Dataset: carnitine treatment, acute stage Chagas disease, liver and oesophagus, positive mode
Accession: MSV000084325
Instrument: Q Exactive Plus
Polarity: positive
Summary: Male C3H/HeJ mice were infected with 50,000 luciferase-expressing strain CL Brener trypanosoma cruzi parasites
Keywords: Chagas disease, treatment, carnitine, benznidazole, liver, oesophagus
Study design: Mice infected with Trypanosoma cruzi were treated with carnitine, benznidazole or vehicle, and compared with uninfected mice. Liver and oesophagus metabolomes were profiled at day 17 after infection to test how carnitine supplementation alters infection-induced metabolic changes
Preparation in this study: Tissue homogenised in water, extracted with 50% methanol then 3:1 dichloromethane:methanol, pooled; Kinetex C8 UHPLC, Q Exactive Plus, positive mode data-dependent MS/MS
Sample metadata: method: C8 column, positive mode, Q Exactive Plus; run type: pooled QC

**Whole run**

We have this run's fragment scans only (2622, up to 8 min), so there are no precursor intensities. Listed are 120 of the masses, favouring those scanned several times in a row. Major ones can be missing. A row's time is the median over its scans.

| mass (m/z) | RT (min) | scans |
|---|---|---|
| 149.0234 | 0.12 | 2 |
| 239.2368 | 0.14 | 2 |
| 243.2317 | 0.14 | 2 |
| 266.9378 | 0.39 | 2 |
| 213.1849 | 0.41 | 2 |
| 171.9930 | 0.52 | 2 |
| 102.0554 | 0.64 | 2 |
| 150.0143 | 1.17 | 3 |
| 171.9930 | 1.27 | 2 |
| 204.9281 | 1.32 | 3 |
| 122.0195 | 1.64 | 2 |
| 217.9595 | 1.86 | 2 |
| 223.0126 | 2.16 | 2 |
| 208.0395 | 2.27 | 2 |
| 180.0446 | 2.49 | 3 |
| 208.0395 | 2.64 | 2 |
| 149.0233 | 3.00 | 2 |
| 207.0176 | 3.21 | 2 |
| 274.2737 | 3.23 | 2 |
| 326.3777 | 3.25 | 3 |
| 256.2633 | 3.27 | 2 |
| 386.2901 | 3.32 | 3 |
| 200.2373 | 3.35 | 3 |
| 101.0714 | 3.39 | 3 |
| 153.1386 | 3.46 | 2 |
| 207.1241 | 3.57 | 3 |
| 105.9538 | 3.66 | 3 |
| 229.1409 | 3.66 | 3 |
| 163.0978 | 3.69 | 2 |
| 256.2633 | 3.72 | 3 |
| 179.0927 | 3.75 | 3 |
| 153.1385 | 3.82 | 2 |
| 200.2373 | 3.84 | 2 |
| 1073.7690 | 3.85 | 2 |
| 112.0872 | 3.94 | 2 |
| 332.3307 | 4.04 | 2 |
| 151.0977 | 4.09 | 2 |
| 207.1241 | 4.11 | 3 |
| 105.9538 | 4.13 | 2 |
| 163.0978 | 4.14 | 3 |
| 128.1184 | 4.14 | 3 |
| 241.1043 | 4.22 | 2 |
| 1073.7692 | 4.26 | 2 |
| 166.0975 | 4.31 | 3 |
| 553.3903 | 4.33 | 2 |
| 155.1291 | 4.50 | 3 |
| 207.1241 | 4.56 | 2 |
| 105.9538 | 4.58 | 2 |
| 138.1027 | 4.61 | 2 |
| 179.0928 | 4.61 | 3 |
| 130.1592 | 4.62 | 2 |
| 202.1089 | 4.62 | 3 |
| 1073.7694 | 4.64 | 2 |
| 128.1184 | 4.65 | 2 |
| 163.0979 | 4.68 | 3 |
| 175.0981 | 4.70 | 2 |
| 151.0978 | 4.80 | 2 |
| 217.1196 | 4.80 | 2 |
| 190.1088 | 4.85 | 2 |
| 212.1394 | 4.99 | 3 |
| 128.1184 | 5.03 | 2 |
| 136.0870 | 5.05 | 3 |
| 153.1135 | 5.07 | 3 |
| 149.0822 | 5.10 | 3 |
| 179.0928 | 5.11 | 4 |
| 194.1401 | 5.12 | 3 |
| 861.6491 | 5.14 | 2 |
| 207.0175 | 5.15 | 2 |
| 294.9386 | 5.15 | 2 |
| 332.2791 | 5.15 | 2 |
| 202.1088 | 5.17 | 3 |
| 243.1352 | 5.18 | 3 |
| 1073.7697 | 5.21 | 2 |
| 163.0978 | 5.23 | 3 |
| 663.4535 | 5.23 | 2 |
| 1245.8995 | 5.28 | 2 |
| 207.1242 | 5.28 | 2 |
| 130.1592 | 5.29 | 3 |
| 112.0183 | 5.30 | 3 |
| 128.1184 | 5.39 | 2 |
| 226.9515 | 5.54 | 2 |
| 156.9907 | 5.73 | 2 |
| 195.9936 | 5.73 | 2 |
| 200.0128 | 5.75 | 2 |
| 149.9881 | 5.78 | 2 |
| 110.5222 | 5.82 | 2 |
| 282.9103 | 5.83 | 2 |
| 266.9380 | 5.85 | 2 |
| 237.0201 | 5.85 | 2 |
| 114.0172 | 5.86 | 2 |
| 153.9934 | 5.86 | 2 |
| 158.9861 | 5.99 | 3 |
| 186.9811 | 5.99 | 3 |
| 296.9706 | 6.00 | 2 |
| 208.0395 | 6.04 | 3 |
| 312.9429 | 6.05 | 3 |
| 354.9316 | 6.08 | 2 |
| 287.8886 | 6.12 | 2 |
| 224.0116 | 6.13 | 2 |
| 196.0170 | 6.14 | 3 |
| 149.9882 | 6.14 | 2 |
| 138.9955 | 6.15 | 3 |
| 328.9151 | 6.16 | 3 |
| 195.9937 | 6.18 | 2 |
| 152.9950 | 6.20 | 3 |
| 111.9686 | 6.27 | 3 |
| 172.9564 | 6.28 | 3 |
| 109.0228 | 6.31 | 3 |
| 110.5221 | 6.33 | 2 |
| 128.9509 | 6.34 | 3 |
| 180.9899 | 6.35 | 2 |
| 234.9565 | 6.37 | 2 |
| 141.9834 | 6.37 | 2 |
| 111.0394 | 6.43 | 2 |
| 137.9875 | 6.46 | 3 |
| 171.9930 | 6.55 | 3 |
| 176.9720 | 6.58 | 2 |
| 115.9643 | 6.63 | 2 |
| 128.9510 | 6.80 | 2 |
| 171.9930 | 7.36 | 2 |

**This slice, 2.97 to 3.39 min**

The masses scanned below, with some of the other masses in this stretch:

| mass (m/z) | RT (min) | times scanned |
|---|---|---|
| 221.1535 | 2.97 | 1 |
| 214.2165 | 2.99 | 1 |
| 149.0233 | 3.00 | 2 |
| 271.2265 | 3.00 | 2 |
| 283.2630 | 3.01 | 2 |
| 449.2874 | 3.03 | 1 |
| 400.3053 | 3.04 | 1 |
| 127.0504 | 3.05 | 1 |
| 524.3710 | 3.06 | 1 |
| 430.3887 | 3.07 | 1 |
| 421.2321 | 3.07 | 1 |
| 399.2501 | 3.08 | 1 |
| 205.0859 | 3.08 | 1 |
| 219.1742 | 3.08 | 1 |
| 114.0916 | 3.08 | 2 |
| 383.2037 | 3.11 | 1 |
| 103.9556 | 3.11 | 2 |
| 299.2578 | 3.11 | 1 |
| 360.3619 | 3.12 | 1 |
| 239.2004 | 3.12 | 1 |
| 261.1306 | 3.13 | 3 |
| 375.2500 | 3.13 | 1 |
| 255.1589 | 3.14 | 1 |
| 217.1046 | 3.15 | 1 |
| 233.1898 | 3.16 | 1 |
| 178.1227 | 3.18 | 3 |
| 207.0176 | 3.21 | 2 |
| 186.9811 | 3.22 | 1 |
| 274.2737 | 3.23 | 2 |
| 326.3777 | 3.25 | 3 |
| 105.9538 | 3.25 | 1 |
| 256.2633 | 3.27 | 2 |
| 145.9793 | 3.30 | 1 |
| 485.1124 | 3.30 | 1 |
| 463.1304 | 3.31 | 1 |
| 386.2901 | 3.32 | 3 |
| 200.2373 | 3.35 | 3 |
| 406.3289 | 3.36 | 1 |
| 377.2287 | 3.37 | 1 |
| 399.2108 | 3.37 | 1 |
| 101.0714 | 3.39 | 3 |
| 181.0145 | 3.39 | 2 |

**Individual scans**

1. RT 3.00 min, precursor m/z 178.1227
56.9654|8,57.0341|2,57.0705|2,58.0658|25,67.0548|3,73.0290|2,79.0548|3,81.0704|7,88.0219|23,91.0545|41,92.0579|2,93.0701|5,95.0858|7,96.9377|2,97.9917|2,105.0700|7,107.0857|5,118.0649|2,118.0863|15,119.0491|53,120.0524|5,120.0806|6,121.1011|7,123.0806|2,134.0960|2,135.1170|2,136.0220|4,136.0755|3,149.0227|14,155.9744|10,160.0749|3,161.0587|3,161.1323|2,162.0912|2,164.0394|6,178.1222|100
Likely formula C11H15NO ([M+H]+, ion C11H16NO+). Confidence 0.96.

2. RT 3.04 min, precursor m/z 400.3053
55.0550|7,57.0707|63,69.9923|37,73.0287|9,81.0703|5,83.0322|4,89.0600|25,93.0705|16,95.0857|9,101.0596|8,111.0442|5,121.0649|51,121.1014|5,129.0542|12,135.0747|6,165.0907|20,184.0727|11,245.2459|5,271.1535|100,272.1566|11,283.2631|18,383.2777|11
Ion formula C22H42NO5+; adduct and structure open. Confidence 1.00.

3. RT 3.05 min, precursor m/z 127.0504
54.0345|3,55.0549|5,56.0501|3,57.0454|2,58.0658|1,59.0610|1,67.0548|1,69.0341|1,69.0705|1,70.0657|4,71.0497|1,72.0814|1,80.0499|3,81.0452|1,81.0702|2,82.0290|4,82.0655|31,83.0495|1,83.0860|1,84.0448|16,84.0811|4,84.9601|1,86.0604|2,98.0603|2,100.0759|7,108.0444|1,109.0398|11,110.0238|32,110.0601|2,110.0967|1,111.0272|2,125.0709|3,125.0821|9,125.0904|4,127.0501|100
Likely formula C5H6N2O2 ([M+H]+, ion C5H7N2O2+). Confidence 0.94.
Possible structures for C5H6N2O2 [M+H]+ (probability): Thymine, Cc1cnc(O)nc1O (0.20) | 6-methyl-1H-pyrimidine-2,4-dione, Cc1cc(=O)[nH]c(=O)[nH]1 (0.09) | not listed (0.71)

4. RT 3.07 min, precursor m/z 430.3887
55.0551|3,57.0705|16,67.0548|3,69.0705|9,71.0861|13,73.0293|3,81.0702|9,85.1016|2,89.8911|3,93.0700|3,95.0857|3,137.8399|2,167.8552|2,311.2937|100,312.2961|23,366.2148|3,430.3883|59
Ion formula C25H52NO4+; adduct and structure open. Confidence 0.93.
Possible structures for C25H52NO4 [M]+ (probability): bis(2-hydroxyethyl)-methyl-(2-octadecanoyloxyethyl)azanium, CCCCCCCCCCCCCCCCCC(=O)OCC[N+](C)(CCO)CCO (0.36) | not listed (0.64)

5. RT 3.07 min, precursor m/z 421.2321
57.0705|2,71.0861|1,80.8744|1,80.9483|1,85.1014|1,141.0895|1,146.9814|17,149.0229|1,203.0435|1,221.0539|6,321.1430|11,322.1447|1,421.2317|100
Neutral formula C18H39O7P ([M+Na]+); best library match Tri(butoxyethyl)phosphate, SMILES CCCCOCCOP(=O)(OCCOCCCC)OCCOCCCC. (Organic phosphoric acids and derivatives)

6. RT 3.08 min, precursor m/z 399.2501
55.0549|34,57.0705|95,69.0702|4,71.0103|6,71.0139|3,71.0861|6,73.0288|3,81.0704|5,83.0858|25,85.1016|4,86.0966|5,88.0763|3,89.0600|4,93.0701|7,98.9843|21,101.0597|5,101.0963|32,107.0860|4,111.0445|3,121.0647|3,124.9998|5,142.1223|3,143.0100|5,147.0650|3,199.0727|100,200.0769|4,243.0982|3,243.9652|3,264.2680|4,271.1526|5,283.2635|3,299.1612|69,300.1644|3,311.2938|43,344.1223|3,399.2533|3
Appears at about the same time as scan 5, and together they fit one molecule, C18H39O7P, as [M+Na]+ there and [M+H]+ here. [M+H]+ of C18H39O7P: Tri(butoxyethyl)phosphate, CCCCOCCOP(=O)(OCCOCCCC)OCCOCCCC. Confidence 0.93. Class: Organic phosphoric acids and derivatives.
Possible structures for C18H39O7P [M+H]+ (probability): Tri(butoxyethyl)phosphate, CCCCOCCOP(=O)(OCCOCCCC)OCCOCCCC (0.93) | not listed (0.07)

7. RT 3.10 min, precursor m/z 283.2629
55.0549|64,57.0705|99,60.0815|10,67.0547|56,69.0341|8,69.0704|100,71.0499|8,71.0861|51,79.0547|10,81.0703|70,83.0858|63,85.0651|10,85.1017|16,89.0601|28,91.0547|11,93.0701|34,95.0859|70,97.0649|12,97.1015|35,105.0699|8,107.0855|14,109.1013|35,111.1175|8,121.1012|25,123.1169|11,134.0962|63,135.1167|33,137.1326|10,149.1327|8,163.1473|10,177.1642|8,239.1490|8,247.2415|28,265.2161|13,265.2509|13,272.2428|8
Losses from the precursor: 2 H2O to 247.2415. Likely formula C18H34O2 ([M+H]+, ion C18H35O2+). Confidence 0.80. Class: Fatty Acyls.

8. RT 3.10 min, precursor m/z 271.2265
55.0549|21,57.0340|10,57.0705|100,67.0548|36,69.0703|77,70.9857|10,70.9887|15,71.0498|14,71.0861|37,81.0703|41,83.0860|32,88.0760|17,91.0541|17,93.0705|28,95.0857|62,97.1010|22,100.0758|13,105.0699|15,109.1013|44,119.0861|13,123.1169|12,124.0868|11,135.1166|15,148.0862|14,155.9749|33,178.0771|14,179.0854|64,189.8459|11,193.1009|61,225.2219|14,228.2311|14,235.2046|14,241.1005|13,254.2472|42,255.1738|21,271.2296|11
Ion formula C16H31O3+; adduct and structure open. Confidence 0.98. Class: Fatty Acyls.

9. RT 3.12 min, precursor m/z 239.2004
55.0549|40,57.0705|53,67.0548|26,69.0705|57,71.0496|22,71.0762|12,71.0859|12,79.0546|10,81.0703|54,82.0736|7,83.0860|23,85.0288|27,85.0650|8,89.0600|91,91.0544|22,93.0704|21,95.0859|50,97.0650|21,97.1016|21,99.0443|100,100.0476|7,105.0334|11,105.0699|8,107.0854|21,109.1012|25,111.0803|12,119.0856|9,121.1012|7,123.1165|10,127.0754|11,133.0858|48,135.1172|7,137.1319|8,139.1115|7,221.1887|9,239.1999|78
Likely formula C15H26O2 ([M+H]+, ion C15H27O2+). Confidence 0.82.

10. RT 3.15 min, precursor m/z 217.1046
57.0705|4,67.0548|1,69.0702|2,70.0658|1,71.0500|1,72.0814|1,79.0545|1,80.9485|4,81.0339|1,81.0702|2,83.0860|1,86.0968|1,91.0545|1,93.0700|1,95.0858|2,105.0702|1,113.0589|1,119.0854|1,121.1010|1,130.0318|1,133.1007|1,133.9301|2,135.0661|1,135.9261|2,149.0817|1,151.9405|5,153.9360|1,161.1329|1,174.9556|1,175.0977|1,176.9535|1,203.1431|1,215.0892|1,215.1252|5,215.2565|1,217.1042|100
By mass alone: 119.0854 C9H11+, 105.0702 C8H9+, 91.0545 C7H7+, 81.0702 C6H9+, 57.0705 C4H9+.

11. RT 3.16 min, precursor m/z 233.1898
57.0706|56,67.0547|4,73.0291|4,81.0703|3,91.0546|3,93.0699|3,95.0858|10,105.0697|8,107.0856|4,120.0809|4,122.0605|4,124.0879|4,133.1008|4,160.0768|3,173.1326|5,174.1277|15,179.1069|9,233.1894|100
Ion formula C16H25O+; adduct and structure open. Confidence 0.99.

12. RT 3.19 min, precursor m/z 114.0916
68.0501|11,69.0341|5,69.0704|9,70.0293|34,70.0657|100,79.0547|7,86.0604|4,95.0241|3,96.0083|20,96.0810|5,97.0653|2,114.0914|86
Losses from the precursor: C2H6O to 68.0501. Likely formula C6H11NO ([M+H]+, ion C6H12NO+). Confidence 0.79.

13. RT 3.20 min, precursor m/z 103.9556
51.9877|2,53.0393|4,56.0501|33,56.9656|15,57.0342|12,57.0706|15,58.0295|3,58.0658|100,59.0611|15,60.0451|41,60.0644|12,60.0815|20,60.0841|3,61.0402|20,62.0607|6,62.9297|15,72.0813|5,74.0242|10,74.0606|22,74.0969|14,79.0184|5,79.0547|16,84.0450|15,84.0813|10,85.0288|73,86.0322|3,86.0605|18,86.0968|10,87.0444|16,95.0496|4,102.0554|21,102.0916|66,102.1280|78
No confident match or formula.

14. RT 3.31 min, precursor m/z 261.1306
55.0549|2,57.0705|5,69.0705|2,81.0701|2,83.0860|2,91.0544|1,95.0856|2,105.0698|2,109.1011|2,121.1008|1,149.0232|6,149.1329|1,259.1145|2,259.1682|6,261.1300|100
Ion formula probably C10H22NaO6+. Another ion of the same compound would help confirm this. Confidence 0.71.

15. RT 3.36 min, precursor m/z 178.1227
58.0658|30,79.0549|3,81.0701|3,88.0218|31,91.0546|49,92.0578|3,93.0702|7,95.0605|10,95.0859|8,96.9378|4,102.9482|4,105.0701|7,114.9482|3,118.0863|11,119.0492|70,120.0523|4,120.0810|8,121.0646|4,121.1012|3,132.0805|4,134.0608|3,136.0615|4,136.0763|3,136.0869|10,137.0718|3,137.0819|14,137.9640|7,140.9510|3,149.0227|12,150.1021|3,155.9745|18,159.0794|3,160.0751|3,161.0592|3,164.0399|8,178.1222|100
Losses from the precursor: C3H9N to 119.0492. Likely formula C11H15NO ([M+H]+, ion C11H16NO+). Confidence 0.86.

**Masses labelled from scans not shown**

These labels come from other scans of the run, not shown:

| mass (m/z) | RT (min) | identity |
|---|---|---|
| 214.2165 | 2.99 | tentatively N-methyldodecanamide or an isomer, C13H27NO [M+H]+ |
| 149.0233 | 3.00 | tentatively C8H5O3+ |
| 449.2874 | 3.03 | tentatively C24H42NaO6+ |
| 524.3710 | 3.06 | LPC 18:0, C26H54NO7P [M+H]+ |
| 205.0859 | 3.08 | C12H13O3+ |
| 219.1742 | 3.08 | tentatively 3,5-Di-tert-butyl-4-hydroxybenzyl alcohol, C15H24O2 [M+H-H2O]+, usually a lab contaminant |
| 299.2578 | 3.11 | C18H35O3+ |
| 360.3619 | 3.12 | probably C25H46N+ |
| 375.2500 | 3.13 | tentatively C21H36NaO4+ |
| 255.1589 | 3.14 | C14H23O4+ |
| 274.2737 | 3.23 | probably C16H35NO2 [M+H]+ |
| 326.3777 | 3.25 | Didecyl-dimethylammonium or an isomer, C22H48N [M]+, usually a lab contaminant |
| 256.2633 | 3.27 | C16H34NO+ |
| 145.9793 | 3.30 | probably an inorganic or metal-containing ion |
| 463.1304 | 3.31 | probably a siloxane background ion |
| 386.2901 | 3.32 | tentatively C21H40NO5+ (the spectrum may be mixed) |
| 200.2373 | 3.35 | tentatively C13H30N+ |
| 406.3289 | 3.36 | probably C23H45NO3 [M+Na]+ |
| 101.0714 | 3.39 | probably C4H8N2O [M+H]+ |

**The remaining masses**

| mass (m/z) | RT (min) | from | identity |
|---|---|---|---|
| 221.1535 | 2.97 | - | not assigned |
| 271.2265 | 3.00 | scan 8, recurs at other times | C16H31O3+ (perhaps background, or a peak's tail) |
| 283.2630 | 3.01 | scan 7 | probably C18H34O2 [M+H]+ |
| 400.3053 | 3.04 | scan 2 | C22H42NO5+ |
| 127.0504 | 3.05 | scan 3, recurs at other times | probably C5H6N2O2 [M+H]+ (perhaps background, or a peak's tail) |
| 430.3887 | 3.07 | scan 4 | C25H52NO4+ |
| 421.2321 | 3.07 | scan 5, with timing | probably [M+Na]+ of the molecule that gives 399.2501 (Tri(butoxyethyl)phosphate), usually a lab contaminant |
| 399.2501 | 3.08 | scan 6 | Tri(butoxyethyl)phosphate, C18H39O7P [M+H]+, usually a lab contaminant |
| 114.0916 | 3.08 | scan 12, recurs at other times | probably C6H11NO [M+H]+ (perhaps background, or a peak's tail) |
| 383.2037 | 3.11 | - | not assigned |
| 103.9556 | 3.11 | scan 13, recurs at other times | not assigned (perhaps background, or a peak's tail) |
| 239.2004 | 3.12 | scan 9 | probably C15H26O2 [M+H]+ |
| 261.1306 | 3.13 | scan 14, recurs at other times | tentatively C10H22NaO6+ (perhaps background, or a peak's tail) |
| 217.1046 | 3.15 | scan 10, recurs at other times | not assigned (perhaps background, or a peak's tail) |
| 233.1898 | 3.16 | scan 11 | C16H25O+ |
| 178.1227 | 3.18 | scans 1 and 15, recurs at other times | probably C11H15NO [M+H]+ (perhaps background, or a peak's tail) |
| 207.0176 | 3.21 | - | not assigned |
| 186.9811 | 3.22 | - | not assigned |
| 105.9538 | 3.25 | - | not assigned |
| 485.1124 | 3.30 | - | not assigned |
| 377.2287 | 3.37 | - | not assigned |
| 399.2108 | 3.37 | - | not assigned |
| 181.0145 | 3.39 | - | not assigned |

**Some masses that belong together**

- At 3.08 min, 2 masses probably come from one molecule, Tri(butoxyethyl)phosphate (C18H39O7P), usually a lab contaminant: 399.2501 [M+H]+ and 421.2321 [M+Na]+.